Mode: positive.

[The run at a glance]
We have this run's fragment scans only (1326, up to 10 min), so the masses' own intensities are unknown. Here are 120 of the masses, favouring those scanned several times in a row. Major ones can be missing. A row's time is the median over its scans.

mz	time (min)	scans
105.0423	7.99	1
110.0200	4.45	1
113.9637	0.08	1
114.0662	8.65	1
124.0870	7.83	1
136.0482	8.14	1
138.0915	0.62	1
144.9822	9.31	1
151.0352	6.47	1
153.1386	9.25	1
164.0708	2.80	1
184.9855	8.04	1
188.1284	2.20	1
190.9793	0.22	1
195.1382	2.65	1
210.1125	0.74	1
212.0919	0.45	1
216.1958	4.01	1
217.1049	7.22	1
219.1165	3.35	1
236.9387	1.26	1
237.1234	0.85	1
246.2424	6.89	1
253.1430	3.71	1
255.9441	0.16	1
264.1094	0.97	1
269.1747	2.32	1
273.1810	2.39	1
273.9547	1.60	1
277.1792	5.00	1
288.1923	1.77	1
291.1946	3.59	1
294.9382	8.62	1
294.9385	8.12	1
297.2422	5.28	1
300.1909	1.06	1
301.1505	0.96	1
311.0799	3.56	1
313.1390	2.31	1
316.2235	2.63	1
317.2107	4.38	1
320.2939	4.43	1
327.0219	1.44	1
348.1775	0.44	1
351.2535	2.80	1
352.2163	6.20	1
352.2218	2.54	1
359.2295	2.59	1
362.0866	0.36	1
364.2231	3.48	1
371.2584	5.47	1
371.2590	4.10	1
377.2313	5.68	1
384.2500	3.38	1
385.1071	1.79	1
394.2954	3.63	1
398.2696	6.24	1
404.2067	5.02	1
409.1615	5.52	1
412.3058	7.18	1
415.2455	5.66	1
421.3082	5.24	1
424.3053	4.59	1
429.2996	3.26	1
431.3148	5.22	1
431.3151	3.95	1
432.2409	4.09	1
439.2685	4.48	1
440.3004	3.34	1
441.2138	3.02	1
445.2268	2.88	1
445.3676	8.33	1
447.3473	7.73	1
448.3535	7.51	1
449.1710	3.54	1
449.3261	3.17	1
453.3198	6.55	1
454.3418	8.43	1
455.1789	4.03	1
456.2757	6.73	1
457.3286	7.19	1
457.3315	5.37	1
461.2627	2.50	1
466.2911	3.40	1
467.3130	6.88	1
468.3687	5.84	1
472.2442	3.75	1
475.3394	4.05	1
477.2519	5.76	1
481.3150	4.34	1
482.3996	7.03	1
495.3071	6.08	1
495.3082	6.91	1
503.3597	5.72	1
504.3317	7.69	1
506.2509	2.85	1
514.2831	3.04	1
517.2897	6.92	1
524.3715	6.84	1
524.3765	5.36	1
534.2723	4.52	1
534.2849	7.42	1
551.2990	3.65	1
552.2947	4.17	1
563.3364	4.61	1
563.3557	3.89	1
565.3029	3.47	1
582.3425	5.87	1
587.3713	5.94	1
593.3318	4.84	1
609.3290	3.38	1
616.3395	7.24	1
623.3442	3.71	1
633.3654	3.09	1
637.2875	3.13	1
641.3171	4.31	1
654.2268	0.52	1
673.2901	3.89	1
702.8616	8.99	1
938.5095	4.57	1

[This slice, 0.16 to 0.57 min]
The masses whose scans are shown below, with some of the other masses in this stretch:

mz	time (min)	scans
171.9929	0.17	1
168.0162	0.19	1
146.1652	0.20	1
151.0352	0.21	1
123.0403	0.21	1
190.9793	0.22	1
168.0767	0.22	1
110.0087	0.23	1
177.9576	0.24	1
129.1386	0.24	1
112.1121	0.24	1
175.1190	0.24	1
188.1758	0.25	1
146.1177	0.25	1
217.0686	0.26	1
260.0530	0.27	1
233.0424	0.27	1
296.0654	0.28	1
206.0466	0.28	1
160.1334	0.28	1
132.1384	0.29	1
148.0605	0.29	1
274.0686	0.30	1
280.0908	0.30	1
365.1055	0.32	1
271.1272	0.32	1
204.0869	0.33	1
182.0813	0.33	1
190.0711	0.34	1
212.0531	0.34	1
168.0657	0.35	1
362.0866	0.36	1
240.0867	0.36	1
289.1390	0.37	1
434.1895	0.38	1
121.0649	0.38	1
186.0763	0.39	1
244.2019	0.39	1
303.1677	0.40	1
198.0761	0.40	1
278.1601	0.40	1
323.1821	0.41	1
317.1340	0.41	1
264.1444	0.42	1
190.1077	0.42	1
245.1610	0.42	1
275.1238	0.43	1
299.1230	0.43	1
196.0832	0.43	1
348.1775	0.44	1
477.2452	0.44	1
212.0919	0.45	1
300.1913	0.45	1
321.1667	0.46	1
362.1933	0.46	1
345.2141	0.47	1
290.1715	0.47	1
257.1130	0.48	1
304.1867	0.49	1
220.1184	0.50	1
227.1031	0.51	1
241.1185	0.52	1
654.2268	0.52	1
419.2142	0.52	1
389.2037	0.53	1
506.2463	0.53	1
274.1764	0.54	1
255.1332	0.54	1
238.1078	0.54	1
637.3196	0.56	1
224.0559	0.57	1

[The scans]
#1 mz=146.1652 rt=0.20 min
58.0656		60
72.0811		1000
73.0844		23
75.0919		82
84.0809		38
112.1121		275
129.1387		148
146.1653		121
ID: C7H19N3, seen as [M+H]+. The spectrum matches spermidine, NCCCCNCCCN (MSI level 2).
Peaks:
58.0656 C3H8N+ (C4H12N2 lost)
72.0811 C4H10N+ (C3H10N2 lost)
75.0919 C3H11N2+ (C4H9N lost)
129.1387 C7H17N2+ (NH3 lost)
146.1653 C7H20N3+ precursor

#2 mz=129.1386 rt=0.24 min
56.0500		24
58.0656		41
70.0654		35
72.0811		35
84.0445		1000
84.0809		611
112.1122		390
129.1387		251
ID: Comes out with scan 1, and together they fit one molecule, C7H19N3, as [M+H]+ there and [M+H-NH3]+ here. The ion is then C7H17N2+.
Peaks:
58.0656 C3H8N+ (C4H9N lost)
84.0809 C5H10N+ (C2H7N lost)
112.1122 C7H14N+ (NH3 lost)
129.1387 C7H17N2+ precursor

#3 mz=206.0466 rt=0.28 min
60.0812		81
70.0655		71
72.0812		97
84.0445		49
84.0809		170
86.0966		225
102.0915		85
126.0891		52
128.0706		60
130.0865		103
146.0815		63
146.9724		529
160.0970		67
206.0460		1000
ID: Best ion formula, uncertain: C5H13NNaO4S+. The call may need more than this one scan. (p = 0.67).
Candidates, with the chance of each:
choline sulfate, C[N+](C)(C)CCOS(=O)(=O)[O-] as [M+Na]+ (36%)
(2-hydroxy-2-sulfoethyl)-trimethylazanium, C[N+](C)(C)CC(O)S(=O)(=O)O as [M+Na]+ (3%)
other (61%)
Peaks:
60.0812 C3H10N+
70.0655 C4H8N+
72.0812 C4H10N+
84.0445 C4H6NO+
84.0809 C5H10N+
86.0966 C5H12N+
102.0915 C5H12NO+
126.0891 C5H13NNaO+ (SO3 lost)
146.9724 C2H4NaO4S+ (C3H9N lost)
206.0460 C5H13NNaO4S+ precursor

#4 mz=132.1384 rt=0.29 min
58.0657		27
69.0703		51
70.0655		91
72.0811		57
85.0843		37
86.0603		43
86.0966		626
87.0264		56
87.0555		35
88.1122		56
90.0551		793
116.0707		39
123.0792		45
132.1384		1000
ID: Likely formula C7H17NO ([M+H]+, ion C7H18NO+).

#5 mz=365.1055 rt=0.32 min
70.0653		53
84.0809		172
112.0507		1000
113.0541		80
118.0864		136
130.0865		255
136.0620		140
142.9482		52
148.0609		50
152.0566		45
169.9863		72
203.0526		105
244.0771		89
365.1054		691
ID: Mass differences fit C6H10O5 to 203.0526. By mass alone: 130.0865 C6H12NO2+, 118.0864 C5H12NO2+, 84.0809 C5H10N+, 70.0653 C4H8N+.

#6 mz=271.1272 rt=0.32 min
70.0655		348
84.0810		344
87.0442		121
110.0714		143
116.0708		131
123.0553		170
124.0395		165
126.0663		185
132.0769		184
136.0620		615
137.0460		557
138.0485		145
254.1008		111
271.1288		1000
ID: Best ion formula, uncertain: C12H19N2O5+. This ion alone may not settle the call.

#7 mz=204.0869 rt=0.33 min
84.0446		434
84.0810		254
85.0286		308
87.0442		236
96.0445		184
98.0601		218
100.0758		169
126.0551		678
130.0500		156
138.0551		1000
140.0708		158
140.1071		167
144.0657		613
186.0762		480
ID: [M+H-H2O]+ of C8H15NO6; probably N-acetylglucosamine, CC(=O)NC1C(O)OC(CO)C(O)C1O or a near isomer. (p = 0.73).
Candidates for C8H15NO6 [M+H-H2O]+, with the chance of each:
N-acetylglucosamine, CC(=O)NC1C(O)OC(CO)C(O)C1O (42%)
N-Acetyl-D-Mannosamine, CC(=O)NC(C=O)C(O)C(O)C(O)CO (5%)
CC(=O)NC1C(O)C(O)OC(CO)C1O (4%)
other (49%)
Peaks:
84.0446 C4H6NO+
84.0810 C5H10N+
85.0286 C4H5O2+
87.0442 C4H7O2+
96.0445 C5H6NO+
98.0601 C5H8NO+
100.0758 C5H10NO+
126.0551 C6H8NO2+ (C2H6O3 lost)
130.0500 C5H8NO3+ (C3H6O2 lost)
138.0551 C7H8NO2+
140.0708 C7H10NO2+ (CH2O2 + H2O lost)
144.0657 C6H10NO3+ (C2H4O2 lost)
186.0762 C8H12NO4+ (H2O lost)

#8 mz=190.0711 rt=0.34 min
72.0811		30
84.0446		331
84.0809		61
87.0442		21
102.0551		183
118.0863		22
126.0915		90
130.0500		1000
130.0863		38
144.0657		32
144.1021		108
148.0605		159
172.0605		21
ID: C7H11NO5, seen as [M+H]+. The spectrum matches N-acetyl-dl-glutamic acid, CC(=O)NC(CCC(=O)O)C(=O)O (MSI level 2).
Peaks:
72.0811 C4H10N+
84.0446 C4H6NO+
84.0809 C5H10N+
102.0551 C4H8NO2+ (C3H4O3 lost)
118.0863 C5H12NO2+ (C2O3 lost)
130.0500 C5H8NO3+ (C2H4O2 lost)
144.0657 C6H10NO3+ (CH2O2 lost)
148.0605 C5H10NO4+ (C2H2O lost)
172.0605 C7H10NO4+ (H2O lost)

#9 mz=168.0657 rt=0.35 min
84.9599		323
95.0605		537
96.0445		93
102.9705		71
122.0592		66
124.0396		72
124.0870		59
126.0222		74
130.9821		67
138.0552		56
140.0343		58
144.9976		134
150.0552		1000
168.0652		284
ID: Ion formula C8H10NO3+; adduct and structure open. Possibly formed in the source. (p = 0.97).
Peaks:
96.0445 C5H6NO+ (C3H4O2 lost)
122.0592 C7H8NO+ (CH2O2 lost)
124.0396 C6H6NO2+ (C2H4O lost)
138.0552 C7H8NO2+ (CH2O lost)
140.0343 C6H6NO3+ (C2H4 lost)
150.0552 C8H8NO2+ (H2O lost)
168.0652 C8H10NO3+ precursor

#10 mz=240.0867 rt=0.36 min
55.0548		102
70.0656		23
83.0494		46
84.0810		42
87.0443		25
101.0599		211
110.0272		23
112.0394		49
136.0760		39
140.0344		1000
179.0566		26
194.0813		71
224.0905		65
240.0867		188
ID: Likely formula C11H13NO5 ([M+H]+, ion C11H14NO5+). (p = 0.98). Likely class: Pyridines and derivatives.
Peaks:
55.0548 C4H7+
83.0494 C5H7O+
84.0810 C5H10N+
101.0599 C5H9O2+
112.0394 C5H6NO2+
140.0344 C6H6NO3+
194.0813 C10H12NO3+ (CH2O2 lost)
240.0867 C11H14NO5+ precursor

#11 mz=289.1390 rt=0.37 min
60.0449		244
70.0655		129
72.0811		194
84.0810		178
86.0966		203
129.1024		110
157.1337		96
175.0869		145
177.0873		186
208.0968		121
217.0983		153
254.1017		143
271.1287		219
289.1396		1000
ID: Best ion formula, uncertain: C12H21N2O6+. (p = 0.78).
Peaks:
60.0449 C2H6NO+
70.0655 C4H8N+
72.0811 C4H10N+
84.0810 C5H10N+
86.0966 C5H12N+
129.1024 C6H13N2O+
157.1337 C8H17N2O+
175.0869 C10H11N2O+
177.0873 C6H13N2O4+
208.0968 C11H14NO3+
217.0983 C12H13N2O2+
254.1017 C12H16NO5+ (H2O + NH3 lost)
271.1287 C12H19N2O5+ (H2O lost)
289.1396 C12H21N2O6+ precursor

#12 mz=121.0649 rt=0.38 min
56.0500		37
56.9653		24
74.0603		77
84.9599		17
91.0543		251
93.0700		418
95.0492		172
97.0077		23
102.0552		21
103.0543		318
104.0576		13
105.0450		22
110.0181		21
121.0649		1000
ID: Ion formula C8H9O+; adduct and structure open. (p = 1.00).
Peaks:
91.0543 C7H7+ (CH2O lost)
93.0700 C7H9+ (CO lost)
95.0492 C6H7O+ (C2H2 lost)
103.0543 C8H7+ (H2O lost)
121.0649 C8H9O+ precursor

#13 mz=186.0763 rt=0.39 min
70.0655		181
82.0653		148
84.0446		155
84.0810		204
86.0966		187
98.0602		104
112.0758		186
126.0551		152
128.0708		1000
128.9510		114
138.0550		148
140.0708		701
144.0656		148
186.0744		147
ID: Elutes with scan 7, and the two masses fit one molecule, C8H15NO6, as [M+H-H2O]+ there and [M+H-2H2O]+ here. The ion is then C8H12NO4+.
Peaks:
70.0655 C4H8N+
82.0653 C5H8N+
84.0446 C4H6NO+
84.0810 C5H10N+
86.0966 C5H12N+ (C3O4 lost)
98.0602 C5H8NO+ (C3H4O3 lost)
112.0758 C6H10NO+ (C2H2O3 lost)
126.0551 C6H8NO2+ (C2H4O2 lost)
128.0708 C6H10NO2+ (C2H2O2 lost)
138.0550 C7H8NO2+ (CH4O2 lost)
140.0708 C7H10NO2+ (CH2O2 lost)
144.0656 C6H10NO3+ (C2H2O lost)
186.0744 C8H12NO4+ precursor

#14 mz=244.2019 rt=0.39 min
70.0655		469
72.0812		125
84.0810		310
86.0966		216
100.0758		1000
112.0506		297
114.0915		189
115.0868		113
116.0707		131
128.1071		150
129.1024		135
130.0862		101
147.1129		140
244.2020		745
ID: Likely formula C12H25N3O2 ([M+H]+, ion C12H26N3O2+). (p = 0.91).
Candidates for C12H25N3O2 [M+H]+, with the chance of each:
CCC(=O)NCCCCNCCCNC(C)=O (in silico) (6%)
CC(=O)NCCCCCNCCCNC(C)=O (in silico) (6%)
other (88%)
Peaks:
70.0655 C4H8N+
72.0812 C4H10N+
84.0810 C5H10N+
86.0966 C5H12N+
100.0758 C5H10NO+
112.0506 C4H6N3O+
114.0915 C6H12NO+
115.0868 C5H11N2O+
116.0707 C5H10NO2+
128.1071 C7H14NO+
129.1024 C6H13N2O+
130.0862 C6H12NO2+
147.1129 C6H15N2O2+ (C6H11N lost)
244.2020 C12H26N3O2+ precursor

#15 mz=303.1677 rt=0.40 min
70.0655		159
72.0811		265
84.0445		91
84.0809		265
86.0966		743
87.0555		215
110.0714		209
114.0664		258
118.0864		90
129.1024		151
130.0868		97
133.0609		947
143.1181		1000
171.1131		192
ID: Likely formula C12H22N4O5 ([M+H]+, ion C12H23N4O5+). (p = 0.97).
Peaks:
70.0655 C4H8N+
72.0811 C4H10N+
84.0445 C4H6NO+
84.0809 C5H10N+
86.0966 C5H12N+
87.0555 C3H7N2O+
110.0714 C5H8N3+
114.0664 C4H8N3O+
118.0864 C5H12NO2+
129.1024 C6H13N2O+
130.0868 C6H12NO2+
133.0609 C4H9N2O3+
143.1181 C7H15N2O+
171.1131 C8H15N2O2+

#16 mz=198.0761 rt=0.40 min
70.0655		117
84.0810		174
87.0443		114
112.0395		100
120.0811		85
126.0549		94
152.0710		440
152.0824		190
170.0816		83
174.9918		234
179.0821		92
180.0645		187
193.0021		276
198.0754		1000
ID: Ion formula C9H12NO4+; adduct and structure open. (p = 0.98).
Peaks:
70.0655 C4H8N+
84.0810 C5H10N+
87.0443 C4H7O2+
112.0395 C5H6NO2+ (C4H6O2 lost)
120.0811 C8H10N+ (CH2O4 lost)
126.0549 C6H8NO2+ (C3H4O2 lost)
152.0710 C8H10NO2+ (CH2O2 lost)
170.0816 C8H12NO3+ (CO lost)
198.0754 C9H12NO4+ precursor

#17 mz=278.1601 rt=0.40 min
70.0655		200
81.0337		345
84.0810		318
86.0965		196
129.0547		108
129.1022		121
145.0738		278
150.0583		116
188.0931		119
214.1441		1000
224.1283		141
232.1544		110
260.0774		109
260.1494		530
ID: Likely formula C12H23NO6 ([M+H]+, ion C12H24NO6+). (p = 0.95).
Peaks:
70.0655 C4H8N+
81.0337 C5H5O+
84.0810 C5H10N+
86.0965 C5H12N+
129.0547 C6H9O3+
214.1441 C11H20NO3+ (CH2O2 + H2O lost)
224.1283 C12H18NO3+ (3 H2O lost)
232.1544 C11H22NO4+ (CH2O2 lost)
260.1494 C12H22NO5+ (H2O lost)

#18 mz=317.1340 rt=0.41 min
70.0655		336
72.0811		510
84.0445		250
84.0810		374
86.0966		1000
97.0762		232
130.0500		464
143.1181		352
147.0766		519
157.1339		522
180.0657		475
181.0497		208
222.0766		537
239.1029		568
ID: Best ion formula, uncertain: C13H21N2O7+. This ion alone may not settle the call. (p = 0.84).
Peaks:
70.0655 C4H8N+
72.0811 C4H10N+
84.0445 C4H6NO+
84.0810 C5H10N+
86.0966 C5H12N+
97.0762 C5H9N2+
130.0500 C5H8NO3+
143.1181 C7H15N2O+
147.0766 C5H11N2O3+
157.1339 C8H17N2O+
180.0657 C9H10NO3+
181.0497 C9H9O4+
222.0766 C11H12NO4+
239.1029 C11H15N2O4+ (C2H6O3 lost)

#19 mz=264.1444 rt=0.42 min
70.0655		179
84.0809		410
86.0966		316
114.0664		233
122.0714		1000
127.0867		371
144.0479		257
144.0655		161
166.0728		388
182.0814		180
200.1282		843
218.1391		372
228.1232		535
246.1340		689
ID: Likely formula C11H21NO6 ([M+H]+, ion C11H22NO6+). (p = 0.90). Likely class: Carboxylic acids and derivatives.
Candidates for C11H21NO6 [M+H]+, with the chance of each:
CC(C)CC(NCC(=O)C(O)C(O)CO)C(=O)O (13%)
other (87%)
Peaks:
70.0655 C4H8N+
84.0809 C5H10N+
86.0966 C5H12N+
144.0655 C6H10NO3+
182.0814 C9H12NO3+
200.1282 C10H18NO3+ (CH2O2 + H2O lost)
218.1391 C10H20NO4+ (CH2O2 lost)
228.1232 C11H18NO4+ (2 H2O lost)
246.1340 C11H20NO5+ (H2O lost)

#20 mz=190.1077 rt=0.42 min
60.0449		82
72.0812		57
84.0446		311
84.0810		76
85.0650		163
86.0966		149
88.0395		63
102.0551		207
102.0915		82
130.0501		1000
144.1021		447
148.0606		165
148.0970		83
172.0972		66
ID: Ion formula C8H16NO4+; adduct and structure open. (p = 1.00).
Peaks:
60.0449 C2H6NO+
72.0812 C4H10N+
84.0446 C4H6NO+
84.0810 C5H10N+
85.0650 C5H9O+
86.0966 C5H12N+
88.0395 C3H6NO2+
102.0551 C4H8NO2+ (C4H8O2 lost)
102.0915 C5H12NO+ (C3H4O3 lost)
130.0501 C5H8NO3+ (C3H8O lost)
144.1021 C7H14NO2+ (CH2O2 lost)
148.0606 C5H10NO4+ (C3H6 lost)
148.0970 C6H14NO3+ (C2H2O lost)
172.0972 C8H14NO3+ (H2O lost)

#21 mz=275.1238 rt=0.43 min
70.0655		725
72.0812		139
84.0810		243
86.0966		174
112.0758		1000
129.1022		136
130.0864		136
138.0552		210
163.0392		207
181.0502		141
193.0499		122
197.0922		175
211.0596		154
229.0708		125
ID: Likely formula C11H18N2O6 ([M+H]+, ion C11H19N2O6+). (p = 0.97).
Candidates for C11H18N2O6 [M+H]+, with the chance of each:
CC(=O)NCCCC(NC(=O)CCC(=O)O)C(=O)O (in silico) (11%)
CC(=O)NC(CCCNC(=O)CCC(=O)O)C(=O)O (in silico) (6%)
other (83%)
Peaks:
70.0655 C4H8N+
72.0812 C4H10N+
84.0810 C5H10N+
86.0966 C5H12N+
112.0758 C6H10NO+
129.1022 C6H13N2O+
130.0864 C6H12NO2+
138.0552 C7H8NO2+
163.0392 C9H7O3+
181.0502 C9H9O4+
193.0499 C10H9O4+
197.0922 C9H13N2O3+ (C2H6O3 lost)
211.0596 C10H11O5+
229.0708 C10H13O6+ (CH6N2 lost)

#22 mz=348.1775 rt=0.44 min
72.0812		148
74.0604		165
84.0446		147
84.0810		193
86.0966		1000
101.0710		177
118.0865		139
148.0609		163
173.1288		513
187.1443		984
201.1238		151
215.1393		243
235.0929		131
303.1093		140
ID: Likely formula C14H25N3O7 ([M+H]+, ion C14H26N3O7+). (p = 0.98). Likely class: Polypeptides.
Candidates for C14H25N3O7 [M+H]+, with the chance of each:
Ile-Thr-Asp, CCC(C)C(N)C(=O)NC(C(=O)NC(CC(=O)O)C(=O)O)C(C)O (10%)
Leu-Thr-Asp, CC(C)CC(N)C(=O)NC(C(=O)NC(CC(=O)O)C(=O)O)C(C)O (7%)
other (83%)
Peaks:
72.0812 C4H10N+
74.0604 C3H8NO+
84.0446 C4H6NO+
84.0810 C5H10N+
86.0966 C5H12N+
101.0710 C4H9N2O+
118.0865 C5H12NO2+
148.0609 C5H10NO4+
173.1288 C8H17N2O2+
187.1443 C9H19N2O2+
201.1238 C9H17N2O3+
215.1393 C10H19N2O3+
235.0929 C8H15N2O6+

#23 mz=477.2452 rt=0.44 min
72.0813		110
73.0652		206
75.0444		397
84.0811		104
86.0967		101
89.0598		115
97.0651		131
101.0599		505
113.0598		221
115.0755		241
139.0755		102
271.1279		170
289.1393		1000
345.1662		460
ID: By mass alone: 115.0755 C6H11O2+, 113.0598 C6H9O2+, 101.0599 C5H9O2+, 97.0651 C6H9O+, 89.0598 C4H9O2+, 86.0967 C5H12N+, 84.0811 C5H10N+, 75.0444 C3H7O2+, 73.0652 C4H9O+, 72.0813 C4H10N+. Formula candidates: C21H37N2O10+, score 0.30.

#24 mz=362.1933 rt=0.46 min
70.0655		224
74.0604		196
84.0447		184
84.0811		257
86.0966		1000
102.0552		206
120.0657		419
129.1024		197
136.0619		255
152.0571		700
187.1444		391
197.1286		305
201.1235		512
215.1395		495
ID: Likely formula C15H27N3O7 ([M+H]+, ion C15H28N3O7+). (p = 0.95).
Candidates for C15H27N3O7 [M+H]+, with the chance of each:
Leu-Thr-Glu, CC(C)CC(N)C(=O)NC(C(=O)NC(CCC(=O)O)C(=O)O)C(C)O (12%)
Ile-Thr-Glu, CCC(C)C(N)C(=O)NC(C(=O)NC(CCC(=O)O)C(=O)O)C(C)O (9%)
other (79%)
Peaks:
70.0655 C4H8N+
74.0604 C3H8NO+
84.0447 C4H6NO+
84.0811 C5H10N+
86.0966 C5H12N+
102.0552 C4H8NO2+
120.0657 C4H10NO3+
129.1024 C6H13N2O+
187.1444 C9H19N2O2+
197.1286 C10H17N2O2+
201.1235 C9H17N2O3+
215.1395 C10H19N2O3+

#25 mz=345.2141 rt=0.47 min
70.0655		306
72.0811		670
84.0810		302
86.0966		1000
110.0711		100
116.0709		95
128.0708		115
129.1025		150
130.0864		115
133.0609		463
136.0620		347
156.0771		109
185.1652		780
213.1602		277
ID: Likely formula C15H28N4O5 ([M+H]+, ion C15H29N4O5+). (p = 0.93).
Candidates for C15H28N4O5 [M+H]+, with the chance of each:
Val-Leu-Asn, CC(C)CC(NC(=O)C(N)C(C)C)C(=O)NC(CC(N)=O)C(=O)O (21%)
Val-Ile-Asn, CCC(C)C(NC(=O)C(N)C(C)C)C(=O)NC(CC(N)=O)C(=O)O (8%)
other (71%)
Peaks:
70.0655 C4H8N+
72.0811 C4H10N+
84.0810 C5H10N+
86.0966 C5H12N+
110.0711 C5H8N3+
116.0709 C5H10NO2+
128.0708 C6H10NO2+
129.1025 C6H13N2O+
130.0864 C6H12NO2+
133.0609 C4H9N2O3+
156.0771 C6H10N3O2+
185.1652 C10H21N2O+
213.1602 C11H21N2O2+

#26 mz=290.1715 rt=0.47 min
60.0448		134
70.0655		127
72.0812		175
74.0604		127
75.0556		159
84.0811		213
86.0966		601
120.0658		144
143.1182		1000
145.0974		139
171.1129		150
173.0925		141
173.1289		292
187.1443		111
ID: Likely formula C12H23N3O5 ([M+H]+, ion C12H24N3O5+). (p = 0.95).
Candidates for C12H23N3O5 [M+H]+, with the chance of each:
Gly-Thr-Ile, CCC(C)C(NC(=O)C(NC(=O)CN)C(C)O)C(=O)O (8%)
Ser-Ala-Ile, CCC(C)C(NC(=O)C(C)NC(=O)C(N)CO)C(=O)O (4%)
Gly-Ile-Thr, CCC(C)C(NC(=O)CN)C(=O)NC(C(=O)O)C(C)O (4%)
other (84%)
Peaks:
60.0448 C2H6NO+
70.0655 C4H8N+
72.0812 C4H10N+
74.0604 C3H8NO+
75.0556 C2H7N2O+
84.0811 C5H10N+
86.0966 C5H12N+
120.0658 C4H10NO3+
143.1182 C7H15N2O+
145.0974 C6H13N2O2+
171.1129 C8H15N2O2+
173.0925 C7H13N2O3+
173.1289 C8H17N2O2+
187.1443 C9H19N2O2+

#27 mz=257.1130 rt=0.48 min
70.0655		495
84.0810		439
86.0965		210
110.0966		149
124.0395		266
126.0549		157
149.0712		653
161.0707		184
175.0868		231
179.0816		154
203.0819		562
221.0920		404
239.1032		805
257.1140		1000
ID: Likely formula C11H16N2O5 ([M+H]+, ion C11H17N2O5+). (p = 0.91).
Peaks:
70.0655 C4H8N+
84.0810 C5H10N+
86.0965 C5H12N+
110.0966 C7H12N+
124.0395 C6H6NO2+
126.0549 C6H8NO2+
149.0712 C8H9N2O+
161.0707 C9H9N2O+
175.0868 C10H11N2O+
179.0816 C9H11N2O2+ (C2H6O3 lost)
203.0819 C11H11N2O2+ (3 H2O lost)
221.0920 C11H13N2O3+ (2 H2O lost)
239.1032 C11H15N2O4+ (H2O lost)
257.1140 C11H17N2O5+ precursor

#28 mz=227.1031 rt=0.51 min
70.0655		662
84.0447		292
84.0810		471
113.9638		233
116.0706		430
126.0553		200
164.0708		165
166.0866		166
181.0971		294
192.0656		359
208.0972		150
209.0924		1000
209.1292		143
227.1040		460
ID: Likely formula C10H14N2O4 ([M+H]+, ion C10H15N2O4+). (p = 0.82).
Peaks:
70.0655 C4H8N+
84.0447 C4H6NO+
84.0810 C5H10N+
116.0706 C5H10NO2+
126.0553 C6H8NO2+
164.0708 C9H10NO2+ (CH5NO2 lost)
166.0866 C9H12NO2+ (CH3NO2 lost)
181.0971 C9H13N2O2+ (CH2O2 lost)
192.0656 C10H10NO3+ (H2O + NH3 lost)
209.0924 C10H13N2O3+ (H2O lost)
227.1040 C10H15N2O4+ precursor

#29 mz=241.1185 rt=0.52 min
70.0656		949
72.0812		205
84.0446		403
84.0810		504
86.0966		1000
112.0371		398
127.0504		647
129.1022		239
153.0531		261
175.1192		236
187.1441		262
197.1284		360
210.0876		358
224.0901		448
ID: Best ion formula, uncertain: C11H17N2O4+. (p = 0.70).
Peaks:
70.0656 C4H8N+
72.0812 C4H10N+
84.0446 C4H6NO+
84.0810 C5H10N+
86.0966 C5H12N+
127.0504 C5H7N2O2+
129.1022 C6H13N2O+
197.1284 C10H17N2O2+ (CO2 lost)

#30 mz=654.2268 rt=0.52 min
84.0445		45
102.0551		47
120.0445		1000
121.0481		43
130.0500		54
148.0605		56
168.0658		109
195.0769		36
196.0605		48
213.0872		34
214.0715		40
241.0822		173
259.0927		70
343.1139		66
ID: Likely formula C27H35N5O14 ([M+H]+, ion C27H36N5O14+). (p = 0.95).
Candidates for C27H35N5O14 [M+H]+, with the chance of each:
Nc1ccc(C(=O)NC(CCC(=O)NC(CCC(=O)NC(CCC(=O)NC(CCC(=O)O)C(=O)O)C(=O)O)C(=O)O)C(=O)O)cc1 (in silico) (22%)
other (78%)
Peaks:
84.0445 C4H6NO+
102.0551 C4H8NO2+
120.0445 C7H6NO+
130.0500 C5H8NO3+
148.0605 C5H10NO4+
168.0658 C8H10NO3+
196.0605 C9H10NO4+
241.0822 C10H13N2O5+
259.0927 C10H15N2O6+

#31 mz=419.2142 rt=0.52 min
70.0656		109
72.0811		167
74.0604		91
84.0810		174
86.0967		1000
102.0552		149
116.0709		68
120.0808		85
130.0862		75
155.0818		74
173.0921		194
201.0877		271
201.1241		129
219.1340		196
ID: Likely formula C17H30N4O8 ([M+H]+, ion C17H31N4O8+). (p = 0.94).
Peaks:
70.0656 C4H8N+
72.0811 C4H10N+
74.0604 C3H8NO+
84.0810 C5H10N+
86.0967 C5H12N+
102.0552 C4H8NO2+
116.0709 C5H10NO2+
120.0808 C8H10N+
130.0862 C6H12NO2+
155.0818 C7H11N2O2+
173.0921 C7H13N2O3+
201.0877 C8H13N2O4+
201.1241 C9H17N2O3+
219.1340 C9H19N2O4+

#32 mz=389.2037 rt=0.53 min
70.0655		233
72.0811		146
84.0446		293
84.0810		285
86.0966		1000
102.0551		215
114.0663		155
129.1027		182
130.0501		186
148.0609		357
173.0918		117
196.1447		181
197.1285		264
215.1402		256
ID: Likely formula C16H28N4O7 ([M+H]+, ion C16H29N4O7+). (p = 0.96).
Peaks:
70.0655 C4H8N+
72.0811 C4H10N+
84.0446 C4H6NO+
84.0810 C5H10N+
86.0966 C5H12N+
102.0551 C4H8NO2+
114.0663 C4H8N3O+
129.1027 C6H13N2O+
130.0501 C5H8NO3+
148.0609 C5H10NO4+
173.0918 C7H13N2O3+
196.1447 C10H18N3O+
197.1285 C10H17N2O2+
215.1402 C10H19N2O3+

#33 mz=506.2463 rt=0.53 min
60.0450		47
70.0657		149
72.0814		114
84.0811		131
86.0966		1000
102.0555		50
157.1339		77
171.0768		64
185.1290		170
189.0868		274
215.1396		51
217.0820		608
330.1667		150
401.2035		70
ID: By mass alone: 171.0768 C7H11N2O3+, 157.1339 C8H17N2O+, 102.0555 C4H8NO2+, 86.0966 C5H12N+, 84.0811 C5H10N+, 72.0814 C4H10N+, 70.0657 C4H8N+.

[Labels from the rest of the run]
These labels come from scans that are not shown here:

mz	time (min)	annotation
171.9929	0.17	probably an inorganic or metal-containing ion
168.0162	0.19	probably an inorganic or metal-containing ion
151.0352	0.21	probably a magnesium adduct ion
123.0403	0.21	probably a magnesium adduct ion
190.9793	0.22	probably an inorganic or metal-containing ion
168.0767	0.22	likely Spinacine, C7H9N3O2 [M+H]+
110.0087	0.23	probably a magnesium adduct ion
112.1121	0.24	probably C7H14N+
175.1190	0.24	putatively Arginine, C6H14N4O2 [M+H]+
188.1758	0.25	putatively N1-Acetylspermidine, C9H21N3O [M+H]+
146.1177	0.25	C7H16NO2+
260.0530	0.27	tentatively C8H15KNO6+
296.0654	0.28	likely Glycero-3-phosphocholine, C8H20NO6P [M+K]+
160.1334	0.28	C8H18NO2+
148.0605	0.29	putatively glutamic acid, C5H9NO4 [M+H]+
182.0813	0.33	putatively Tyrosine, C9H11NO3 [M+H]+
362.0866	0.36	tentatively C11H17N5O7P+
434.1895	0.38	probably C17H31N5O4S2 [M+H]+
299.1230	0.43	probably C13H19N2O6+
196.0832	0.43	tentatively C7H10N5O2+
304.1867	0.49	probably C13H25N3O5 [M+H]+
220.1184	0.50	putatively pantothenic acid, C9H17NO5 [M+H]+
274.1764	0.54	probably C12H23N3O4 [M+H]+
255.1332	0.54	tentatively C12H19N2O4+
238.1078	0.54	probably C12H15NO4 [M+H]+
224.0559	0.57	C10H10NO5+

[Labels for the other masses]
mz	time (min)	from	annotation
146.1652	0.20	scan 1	putatively spermidine, C7H19N3 [M+H]+
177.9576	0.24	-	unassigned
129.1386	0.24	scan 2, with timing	probably [M+H-NH3]+ of the molecule that gives 146.1652 (putatively spermidine)
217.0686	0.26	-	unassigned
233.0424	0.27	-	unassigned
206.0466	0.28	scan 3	tentatively C5H13NNaO4S+
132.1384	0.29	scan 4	probably C7H17NO [M+H]+
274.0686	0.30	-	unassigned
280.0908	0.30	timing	probably [M+Na]+ of the molecule that gives 296.0654 (likely Glycero-3-phosphocholine)
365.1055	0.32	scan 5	unassigned
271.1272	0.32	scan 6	tentatively C12H19N2O5+
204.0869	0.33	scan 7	likely N-acetylglucosamine or an isomer, C8H15NO6 [M+H-H2O]+
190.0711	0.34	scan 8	putatively N-acetyl-dl-glutamic acid, C7H11NO5 [M+H]+
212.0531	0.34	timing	probably [M+Na]+ of the molecule that gives 190.0711 (putatively N-acetyl-dl-glutamic acid)
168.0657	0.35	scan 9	C8H10NO3+
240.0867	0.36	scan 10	probably C11H13NO5 [M+H]+
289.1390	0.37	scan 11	tentatively C12H21N2O6+
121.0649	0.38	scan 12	C8H9O+
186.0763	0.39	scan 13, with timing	probably [M+H-2H2O]+ of the molecule that gives 204.0869 (likely N-acetylglucosamine or an isomer)
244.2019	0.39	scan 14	probably C12H25N3O2 [M+H]+
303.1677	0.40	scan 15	probably C12H22N4O5 [M+H]+
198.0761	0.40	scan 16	C9H12NO4+
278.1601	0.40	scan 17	probably C12H23NO6 [M+H]+
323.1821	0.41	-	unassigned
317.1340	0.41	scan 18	tentatively C13H21N2O7+
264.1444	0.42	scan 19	probably C11H21NO6 [M+H]+
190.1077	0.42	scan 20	C8H16NO4+
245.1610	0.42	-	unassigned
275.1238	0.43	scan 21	probably C11H18N2O6 [M+H]+
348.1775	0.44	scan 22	probably C14H25N3O7 [M+H]+
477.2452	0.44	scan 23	unassigned
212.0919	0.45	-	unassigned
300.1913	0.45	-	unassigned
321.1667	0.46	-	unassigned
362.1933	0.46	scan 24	probably C15H27N3O7 [M+H]+
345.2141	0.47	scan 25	probably C15H28N4O5 [M+H]+
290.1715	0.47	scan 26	probably C12H23N3O5 [M+H]+
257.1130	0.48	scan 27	probably C11H16N2O5 [M+H]+
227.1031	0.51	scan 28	probably C10H14N2O4 [M+H]+
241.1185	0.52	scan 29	tentatively C11H17N2O4+
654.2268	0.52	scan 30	probably C27H35N5O14 [M+H]+
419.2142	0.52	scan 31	probably C17H30N4O8 [M+H]+
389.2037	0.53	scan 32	probably C16H28N4O7 [M+H]+
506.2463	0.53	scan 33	unassigned
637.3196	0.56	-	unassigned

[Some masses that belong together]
- At 0.20 min, 2 masses probably come from one molecule, putatively spermidine (C7H19N3): 146.1652 [M+H]+ and 129.1386 [M+H-NH3]+.
- At 0.28 min, 2 masses probably come from one molecule, likely Glycero-3-phosphocholine (C8H20NO6P): 296.0654 [M+K]+ and 280.0908 [M+Na]+.
- At 0.33 min, 2 masses probably come from one molecule, likely N-acetylglucosamine or an isomer (C8H15NO6): 204.0869 [M+H-H2O]+ and 186.0763 [M+H-2H2O]+.
- At 0.34 min, 2 masses probably come from one molecule, putatively N-acetyl-dl-glutamic acid (C7H11NO5): 190.0711 [M+H]+ and 212.0531 [M+Na]+.